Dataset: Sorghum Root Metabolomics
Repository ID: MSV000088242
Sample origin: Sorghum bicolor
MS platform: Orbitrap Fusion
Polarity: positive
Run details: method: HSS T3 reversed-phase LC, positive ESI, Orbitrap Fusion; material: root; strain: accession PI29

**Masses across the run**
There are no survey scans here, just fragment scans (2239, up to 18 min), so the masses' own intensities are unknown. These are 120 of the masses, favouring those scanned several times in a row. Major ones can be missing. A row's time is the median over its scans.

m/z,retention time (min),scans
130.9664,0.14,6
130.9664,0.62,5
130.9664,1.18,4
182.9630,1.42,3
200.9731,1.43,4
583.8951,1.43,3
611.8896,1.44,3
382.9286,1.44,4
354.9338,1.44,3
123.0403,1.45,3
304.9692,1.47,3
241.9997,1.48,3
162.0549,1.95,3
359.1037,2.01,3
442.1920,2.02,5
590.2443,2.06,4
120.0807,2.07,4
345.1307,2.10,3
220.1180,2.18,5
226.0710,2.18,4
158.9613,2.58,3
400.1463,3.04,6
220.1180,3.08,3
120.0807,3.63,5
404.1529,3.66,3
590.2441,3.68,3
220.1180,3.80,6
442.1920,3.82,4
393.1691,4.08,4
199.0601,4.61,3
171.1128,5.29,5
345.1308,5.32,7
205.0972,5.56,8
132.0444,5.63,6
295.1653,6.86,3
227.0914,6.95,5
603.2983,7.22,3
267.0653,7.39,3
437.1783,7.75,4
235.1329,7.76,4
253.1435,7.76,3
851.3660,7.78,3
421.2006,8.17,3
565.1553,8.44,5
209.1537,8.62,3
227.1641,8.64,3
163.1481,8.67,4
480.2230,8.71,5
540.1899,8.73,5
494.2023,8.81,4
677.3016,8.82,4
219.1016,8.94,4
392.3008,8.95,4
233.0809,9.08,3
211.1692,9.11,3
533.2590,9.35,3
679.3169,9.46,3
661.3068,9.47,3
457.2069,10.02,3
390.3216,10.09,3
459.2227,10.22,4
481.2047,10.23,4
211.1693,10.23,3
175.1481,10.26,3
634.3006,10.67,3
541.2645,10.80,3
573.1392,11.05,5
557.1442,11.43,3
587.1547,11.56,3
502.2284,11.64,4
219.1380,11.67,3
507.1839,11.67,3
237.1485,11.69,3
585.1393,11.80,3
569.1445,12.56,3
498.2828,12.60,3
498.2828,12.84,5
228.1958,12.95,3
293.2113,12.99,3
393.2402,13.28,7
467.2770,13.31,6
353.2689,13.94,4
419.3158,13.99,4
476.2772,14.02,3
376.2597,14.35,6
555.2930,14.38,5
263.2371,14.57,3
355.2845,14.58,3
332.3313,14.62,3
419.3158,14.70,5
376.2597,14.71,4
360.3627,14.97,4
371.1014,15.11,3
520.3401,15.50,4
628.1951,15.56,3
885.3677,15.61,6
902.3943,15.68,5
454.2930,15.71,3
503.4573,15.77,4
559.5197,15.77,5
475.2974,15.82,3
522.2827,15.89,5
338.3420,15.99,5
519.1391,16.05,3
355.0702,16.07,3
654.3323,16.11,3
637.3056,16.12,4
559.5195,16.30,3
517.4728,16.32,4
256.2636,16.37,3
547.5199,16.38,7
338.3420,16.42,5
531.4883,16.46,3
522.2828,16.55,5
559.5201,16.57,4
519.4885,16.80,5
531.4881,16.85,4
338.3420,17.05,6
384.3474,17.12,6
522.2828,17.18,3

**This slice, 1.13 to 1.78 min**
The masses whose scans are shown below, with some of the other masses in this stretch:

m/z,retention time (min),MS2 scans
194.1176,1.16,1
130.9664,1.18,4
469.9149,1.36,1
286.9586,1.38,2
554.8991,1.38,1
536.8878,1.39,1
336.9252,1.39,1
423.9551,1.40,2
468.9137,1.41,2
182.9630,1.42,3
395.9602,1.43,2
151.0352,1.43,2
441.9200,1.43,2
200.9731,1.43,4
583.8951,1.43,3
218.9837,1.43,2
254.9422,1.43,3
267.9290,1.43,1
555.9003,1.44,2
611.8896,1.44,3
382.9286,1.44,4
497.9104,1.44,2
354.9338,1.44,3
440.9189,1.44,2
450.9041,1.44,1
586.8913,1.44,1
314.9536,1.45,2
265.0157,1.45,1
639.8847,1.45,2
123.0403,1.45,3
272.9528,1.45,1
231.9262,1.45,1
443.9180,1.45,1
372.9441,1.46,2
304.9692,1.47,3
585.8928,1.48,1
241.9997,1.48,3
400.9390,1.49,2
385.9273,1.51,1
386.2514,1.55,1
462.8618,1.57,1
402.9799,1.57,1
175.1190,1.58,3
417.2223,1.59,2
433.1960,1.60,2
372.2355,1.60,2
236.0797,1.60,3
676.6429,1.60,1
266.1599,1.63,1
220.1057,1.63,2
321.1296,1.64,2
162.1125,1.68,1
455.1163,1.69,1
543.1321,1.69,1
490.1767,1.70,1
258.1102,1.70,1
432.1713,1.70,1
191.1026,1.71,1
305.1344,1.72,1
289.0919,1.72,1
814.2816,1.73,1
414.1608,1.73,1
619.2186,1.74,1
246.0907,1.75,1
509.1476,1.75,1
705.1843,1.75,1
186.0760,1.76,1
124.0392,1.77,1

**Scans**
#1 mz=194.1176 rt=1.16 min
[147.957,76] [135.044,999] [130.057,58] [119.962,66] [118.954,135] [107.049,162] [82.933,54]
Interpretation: Peaks explained: 135.044 C8H7O2+, 107.049 C7H7O+. Composition C11H16NO2+; not identified further. (p = 0.98)

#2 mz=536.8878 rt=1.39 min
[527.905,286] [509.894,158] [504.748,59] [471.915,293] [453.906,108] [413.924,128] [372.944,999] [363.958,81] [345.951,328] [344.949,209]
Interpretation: Reads as inorganic or metal-containing ion. (p = 0.80)

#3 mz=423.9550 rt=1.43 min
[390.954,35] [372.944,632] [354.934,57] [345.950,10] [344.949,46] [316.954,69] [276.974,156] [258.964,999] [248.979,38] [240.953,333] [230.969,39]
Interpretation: Reads as inorganic or metal-containing ion. (p = 0.80)

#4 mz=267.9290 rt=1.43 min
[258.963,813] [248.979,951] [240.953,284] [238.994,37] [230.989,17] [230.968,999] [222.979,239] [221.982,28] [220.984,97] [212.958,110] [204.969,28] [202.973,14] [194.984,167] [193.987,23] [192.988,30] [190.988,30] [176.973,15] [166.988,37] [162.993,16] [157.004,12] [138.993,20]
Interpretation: Reads as inorganic or metal-containing ion. (p = 0.80)

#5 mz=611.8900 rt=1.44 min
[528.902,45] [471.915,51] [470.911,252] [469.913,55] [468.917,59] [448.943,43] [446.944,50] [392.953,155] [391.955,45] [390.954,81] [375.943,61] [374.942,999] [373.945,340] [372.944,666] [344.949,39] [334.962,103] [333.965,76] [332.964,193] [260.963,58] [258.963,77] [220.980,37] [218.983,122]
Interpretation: Reads as inorganic or metal-containing ion. (p = 0.80)

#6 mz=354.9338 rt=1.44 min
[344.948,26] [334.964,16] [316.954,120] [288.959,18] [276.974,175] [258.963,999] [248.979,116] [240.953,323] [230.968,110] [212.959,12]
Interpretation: Reads as inorganic or metal-containing ion. (p = 0.80)

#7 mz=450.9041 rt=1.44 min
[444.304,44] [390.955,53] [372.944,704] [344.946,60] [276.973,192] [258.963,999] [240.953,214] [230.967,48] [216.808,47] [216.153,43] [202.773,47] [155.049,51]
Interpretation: Reads as inorganic or metal-containing ion. (p = 0.80)

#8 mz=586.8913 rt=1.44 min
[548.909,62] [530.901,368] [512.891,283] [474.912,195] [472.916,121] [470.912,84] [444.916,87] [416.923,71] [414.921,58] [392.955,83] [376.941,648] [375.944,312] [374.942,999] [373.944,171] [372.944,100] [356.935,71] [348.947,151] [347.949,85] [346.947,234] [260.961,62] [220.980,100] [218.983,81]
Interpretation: Reads as inorganic or metal-containing ion. (p = 0.80)

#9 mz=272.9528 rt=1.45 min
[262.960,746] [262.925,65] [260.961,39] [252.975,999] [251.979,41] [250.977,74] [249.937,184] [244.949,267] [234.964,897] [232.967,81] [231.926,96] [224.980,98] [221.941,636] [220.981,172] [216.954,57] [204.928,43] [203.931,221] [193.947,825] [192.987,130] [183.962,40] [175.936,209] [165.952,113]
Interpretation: Reads as inorganic or metal-containing ion. (p = 0.80)

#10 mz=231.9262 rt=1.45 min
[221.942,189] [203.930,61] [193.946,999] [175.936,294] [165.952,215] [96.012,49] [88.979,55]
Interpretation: Reads as inorganic or metal-containing ion. (p = 0.80)

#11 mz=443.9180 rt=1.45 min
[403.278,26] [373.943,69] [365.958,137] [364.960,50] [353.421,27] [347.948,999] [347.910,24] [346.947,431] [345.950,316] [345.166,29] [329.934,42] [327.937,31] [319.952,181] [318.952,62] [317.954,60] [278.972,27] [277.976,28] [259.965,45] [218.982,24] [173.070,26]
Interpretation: Reads as inorganic or metal-containing ion. (p = 0.80)

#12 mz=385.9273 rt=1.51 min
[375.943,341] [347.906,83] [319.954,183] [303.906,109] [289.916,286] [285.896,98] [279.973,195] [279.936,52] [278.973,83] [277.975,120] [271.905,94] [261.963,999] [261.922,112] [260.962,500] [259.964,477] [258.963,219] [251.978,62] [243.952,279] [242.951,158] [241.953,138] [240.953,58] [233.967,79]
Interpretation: Reads as inorganic or metal-containing ion. (p = 0.80)

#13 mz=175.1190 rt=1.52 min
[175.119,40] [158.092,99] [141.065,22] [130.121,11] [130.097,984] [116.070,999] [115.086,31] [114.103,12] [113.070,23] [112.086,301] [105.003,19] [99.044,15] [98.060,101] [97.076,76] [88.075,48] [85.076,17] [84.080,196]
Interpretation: Assigned ions: 130.097 C5H12N3O+, 116.070 C5H10NO2+, 112.086 C5H10N3+, 84.080 C5H10N+. [M+H]+ of C6H14N4O2: Arginine, NC(N)=NCCCC(N)C(=O)O. (p = 0.91).
Chance of each structure for C6H14N4O2 [M+H]+:
Arginine, NC(N)=NCCCC(N)C(=O)O, p=0.91
none of these, p=0.09

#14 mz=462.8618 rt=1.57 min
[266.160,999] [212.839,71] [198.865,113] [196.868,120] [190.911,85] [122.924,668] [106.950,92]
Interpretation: Reads as inorganic or metal-containing ion. (p = 0.65)

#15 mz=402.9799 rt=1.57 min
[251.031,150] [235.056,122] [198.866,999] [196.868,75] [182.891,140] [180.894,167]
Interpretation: Reads as inorganic or metal-containing ion. (p = 0.65)

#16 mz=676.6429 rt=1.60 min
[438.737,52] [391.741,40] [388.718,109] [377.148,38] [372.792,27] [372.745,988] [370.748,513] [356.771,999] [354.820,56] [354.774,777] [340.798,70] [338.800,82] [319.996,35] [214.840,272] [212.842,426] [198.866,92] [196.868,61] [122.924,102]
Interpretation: Reads as inorganic or metal-containing ion. (p = 0.65)

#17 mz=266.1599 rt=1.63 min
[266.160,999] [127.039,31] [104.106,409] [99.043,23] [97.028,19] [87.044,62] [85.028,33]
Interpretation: Peaks explained: 127.039 C6H7O3+, 104.106 C5H14NO+, 99.043 C5H7O2+, 97.028 C5H5O2+, 87.044 C4H7O2+, 85.028 C4H5O2+. Composition C11H24NO6+; not identified further. (p = 1.00) Likely class: Organooxygen compounds.

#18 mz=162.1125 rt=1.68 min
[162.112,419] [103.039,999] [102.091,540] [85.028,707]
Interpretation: Assigned ions: 103.039 C4H7O3+, 102.091 C5H12NO+, 85.028 C4H5O2+. Composition C7H16NO3+; not identified further. (p = 1.00)

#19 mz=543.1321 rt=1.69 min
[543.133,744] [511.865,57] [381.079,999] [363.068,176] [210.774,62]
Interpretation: Fragments: 381.079 C17H17O10+, 363.068 C15H16NaO9+. Composition C21H28NaO15+; not identified further. (p = 0.94)

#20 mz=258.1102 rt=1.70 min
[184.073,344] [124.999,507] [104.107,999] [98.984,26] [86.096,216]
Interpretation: Glycero-3-phosphocholine, C8H21NO6P, [M]+, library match (level 2). SMILES C[N+](C)(C)CCOP(=O)(O)OCC(O)CO. Class: Lipids and lipid-like molecules / Glycerophospholipids.

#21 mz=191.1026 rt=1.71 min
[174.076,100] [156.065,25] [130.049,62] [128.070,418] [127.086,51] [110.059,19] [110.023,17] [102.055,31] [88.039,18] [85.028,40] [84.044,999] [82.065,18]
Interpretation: Fragments: 174.076 C7H12NO4+, 128.070 C6H10NO2+, 84.044 C4H6NO+. C7H15N2O4+; most likely C7H14N2O4 as [M+H]+. No structure assigned. (p = 0.98). Likely class: Carboxylic acids and derivatives.
Chance of each structure for C7H14N2O4 [M+H]+:
n5-(2-hydroxyethyl)-l-glutamine, NC(CCC(=O)NCCO)C(=O)O, p=0.41
none of these, p=0.59

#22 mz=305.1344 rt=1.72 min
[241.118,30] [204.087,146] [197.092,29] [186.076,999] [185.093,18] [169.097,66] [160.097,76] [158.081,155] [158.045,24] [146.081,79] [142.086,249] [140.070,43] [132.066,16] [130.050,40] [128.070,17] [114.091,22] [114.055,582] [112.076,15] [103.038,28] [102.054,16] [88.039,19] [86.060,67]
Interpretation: Assigned ions: 186.076 C8H12NO4+, 114.055 C5H8NO2+. Neutral formula C12H20N2O7 ([M+H]+); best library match Deoxymugineic acid (DMA), SMILES O=C(O)C(O)CCNC(CCN1CCC1C(=O)O)C(=O)O.

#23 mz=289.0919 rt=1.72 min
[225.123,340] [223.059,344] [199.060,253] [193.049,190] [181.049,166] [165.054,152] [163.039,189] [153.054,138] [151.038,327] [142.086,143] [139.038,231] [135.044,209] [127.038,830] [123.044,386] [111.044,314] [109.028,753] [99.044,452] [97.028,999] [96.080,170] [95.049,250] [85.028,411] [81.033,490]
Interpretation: Composition C12H17O8+; not identified further. (p = 1.00)

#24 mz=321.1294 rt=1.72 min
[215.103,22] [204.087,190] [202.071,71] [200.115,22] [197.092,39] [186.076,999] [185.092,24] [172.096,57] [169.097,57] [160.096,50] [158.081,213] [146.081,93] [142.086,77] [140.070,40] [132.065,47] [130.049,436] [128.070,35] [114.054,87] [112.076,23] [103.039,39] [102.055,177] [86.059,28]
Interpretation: Peaks explained: 186.076 C8H12NO4+, 130.049 C5H8NO3+. C12H21N2O8+; most likely C12H20N2O8 as [M+H]+. No structure assigned. (p = 0.98). Likely class: Carboxylic acids and derivatives.
Chance of each structure for C12H20N2O8 [M+H]+:
3-epi-3-hydroxy-2'-deoxymugineic acid, O=C(O)C(O)CCNC(CCN1CC(O)C1C(=O)O)C(=O)O, p=0.15
none of these, p=0.85

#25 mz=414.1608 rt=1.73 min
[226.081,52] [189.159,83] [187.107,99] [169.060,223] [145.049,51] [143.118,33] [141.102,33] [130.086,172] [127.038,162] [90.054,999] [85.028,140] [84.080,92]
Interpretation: Assigned ions: 145.049 C6H9O4+, 130.086 C6H12NO2+, 127.038 C6H7O3+, 90.054 C3H8NO2+, 85.028 C4H5O2+, 84.080 C5H10N+. C15H28NO12+; most likely C15H27NO12 as [M+H]+. No structure assigned. (p = 0.97)

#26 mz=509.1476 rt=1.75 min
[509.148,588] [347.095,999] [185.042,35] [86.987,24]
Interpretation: Tentative composition C18H30NaO15+. (p = 0.88).
Chance of each structure for C18H30O15 [M+Na]+:
OCC1OC(OC2C(CO)OC(OC3C4COC(O4)C(O)C3O)C(O)C2O)C(O)C(O)C1O, p=0.11
OCC1OC(CO)(OCC23OCC4OC(CO)(OCC(O2)C(O)C3O)C(O)C4O)C(O)C1O, p=0.06
none of these, p=0.83

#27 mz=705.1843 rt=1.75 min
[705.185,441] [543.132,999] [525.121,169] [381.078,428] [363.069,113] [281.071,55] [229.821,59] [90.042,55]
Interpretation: C27H38NaO20+; most likely C27H38O20 as [M+Na]+. No structure assigned. (p = 0.96)

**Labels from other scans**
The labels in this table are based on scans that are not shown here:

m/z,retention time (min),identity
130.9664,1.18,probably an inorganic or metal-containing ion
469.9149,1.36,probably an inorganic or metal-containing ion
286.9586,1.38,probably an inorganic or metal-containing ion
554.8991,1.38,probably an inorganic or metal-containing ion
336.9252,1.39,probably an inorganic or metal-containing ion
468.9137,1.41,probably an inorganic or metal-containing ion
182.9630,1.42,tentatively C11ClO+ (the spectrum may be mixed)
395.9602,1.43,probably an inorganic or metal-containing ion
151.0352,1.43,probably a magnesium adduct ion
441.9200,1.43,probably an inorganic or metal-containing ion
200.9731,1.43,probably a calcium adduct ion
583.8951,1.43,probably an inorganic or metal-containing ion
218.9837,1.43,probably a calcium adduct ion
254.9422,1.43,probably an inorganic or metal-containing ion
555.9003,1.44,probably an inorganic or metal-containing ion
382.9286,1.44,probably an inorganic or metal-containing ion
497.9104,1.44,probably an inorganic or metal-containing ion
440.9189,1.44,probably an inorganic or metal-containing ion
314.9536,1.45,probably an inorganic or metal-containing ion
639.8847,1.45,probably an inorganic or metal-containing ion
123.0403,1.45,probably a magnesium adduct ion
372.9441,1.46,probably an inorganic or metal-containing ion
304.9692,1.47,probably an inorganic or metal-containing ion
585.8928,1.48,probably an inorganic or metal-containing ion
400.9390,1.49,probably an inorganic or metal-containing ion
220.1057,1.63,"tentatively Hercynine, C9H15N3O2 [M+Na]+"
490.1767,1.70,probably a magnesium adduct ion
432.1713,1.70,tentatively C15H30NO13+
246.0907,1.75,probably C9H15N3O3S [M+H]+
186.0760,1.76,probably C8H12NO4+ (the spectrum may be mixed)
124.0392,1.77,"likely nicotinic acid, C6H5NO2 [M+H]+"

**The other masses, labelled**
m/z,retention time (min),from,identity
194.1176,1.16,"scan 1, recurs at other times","C11H16NO2+ (perhaps background, or a peak's tail)"
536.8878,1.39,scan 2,probably an inorganic or metal-containing ion
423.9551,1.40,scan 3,probably an inorganic or metal-containing ion
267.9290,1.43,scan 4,probably an inorganic or metal-containing ion
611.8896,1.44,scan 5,probably an inorganic or metal-containing ion
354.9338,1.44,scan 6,probably an inorganic or metal-containing ion
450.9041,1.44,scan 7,probably an inorganic or metal-containing ion
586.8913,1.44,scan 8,probably an inorganic or metal-containing ion
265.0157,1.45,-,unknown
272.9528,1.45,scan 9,probably an inorganic or metal-containing ion
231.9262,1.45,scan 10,probably an inorganic or metal-containing ion
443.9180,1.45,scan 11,probably an inorganic or metal-containing ion
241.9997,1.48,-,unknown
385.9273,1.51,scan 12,probably an inorganic or metal-containing ion
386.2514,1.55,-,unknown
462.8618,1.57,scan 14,probably an inorganic or metal-containing ion
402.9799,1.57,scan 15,probably an inorganic or metal-containing ion
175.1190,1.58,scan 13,"Arginine, C6H14N4O2 [M+H]+"
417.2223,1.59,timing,probably [2M+Na]+ of the molecule that gives 220.1057 (tentatively Hercynine)
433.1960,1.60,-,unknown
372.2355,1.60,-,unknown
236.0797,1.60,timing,probably [M+K]+ of the molecule that gives 220.1057 (tentatively Hercynine)
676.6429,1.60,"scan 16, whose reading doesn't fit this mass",unknown
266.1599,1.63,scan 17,C11H24NO6+
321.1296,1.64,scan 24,probably C12H20N2O8 [M+H]+
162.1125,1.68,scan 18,C7H16NO3+
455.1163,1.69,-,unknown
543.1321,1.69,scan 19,C21H28NaO15+
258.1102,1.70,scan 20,"putatively Glycero-3-phosphocholine, C8H21NO6P [M]+"
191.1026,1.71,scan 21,probably C7H14N2O4 [M+H]+
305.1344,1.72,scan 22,"putatively Deoxymugineic acid (DMA), C12H20N2O7 [M+H]+"
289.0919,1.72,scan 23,C12H17O8+
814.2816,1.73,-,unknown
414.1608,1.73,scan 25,probably C15H27NO12 [M+H]+
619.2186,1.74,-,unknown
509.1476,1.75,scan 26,tentatively C18H30NaO15+
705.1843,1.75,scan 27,probably C27H38O20 [M+Na]+

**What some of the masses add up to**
- At 1.63 min, 3 masses probably come from one molecule, tentatively Hercynine (C9H15N3O2): 220.1057 [M+Na]+, 236.0797 [M+K]+ and 417.2223 [2M+Na]+.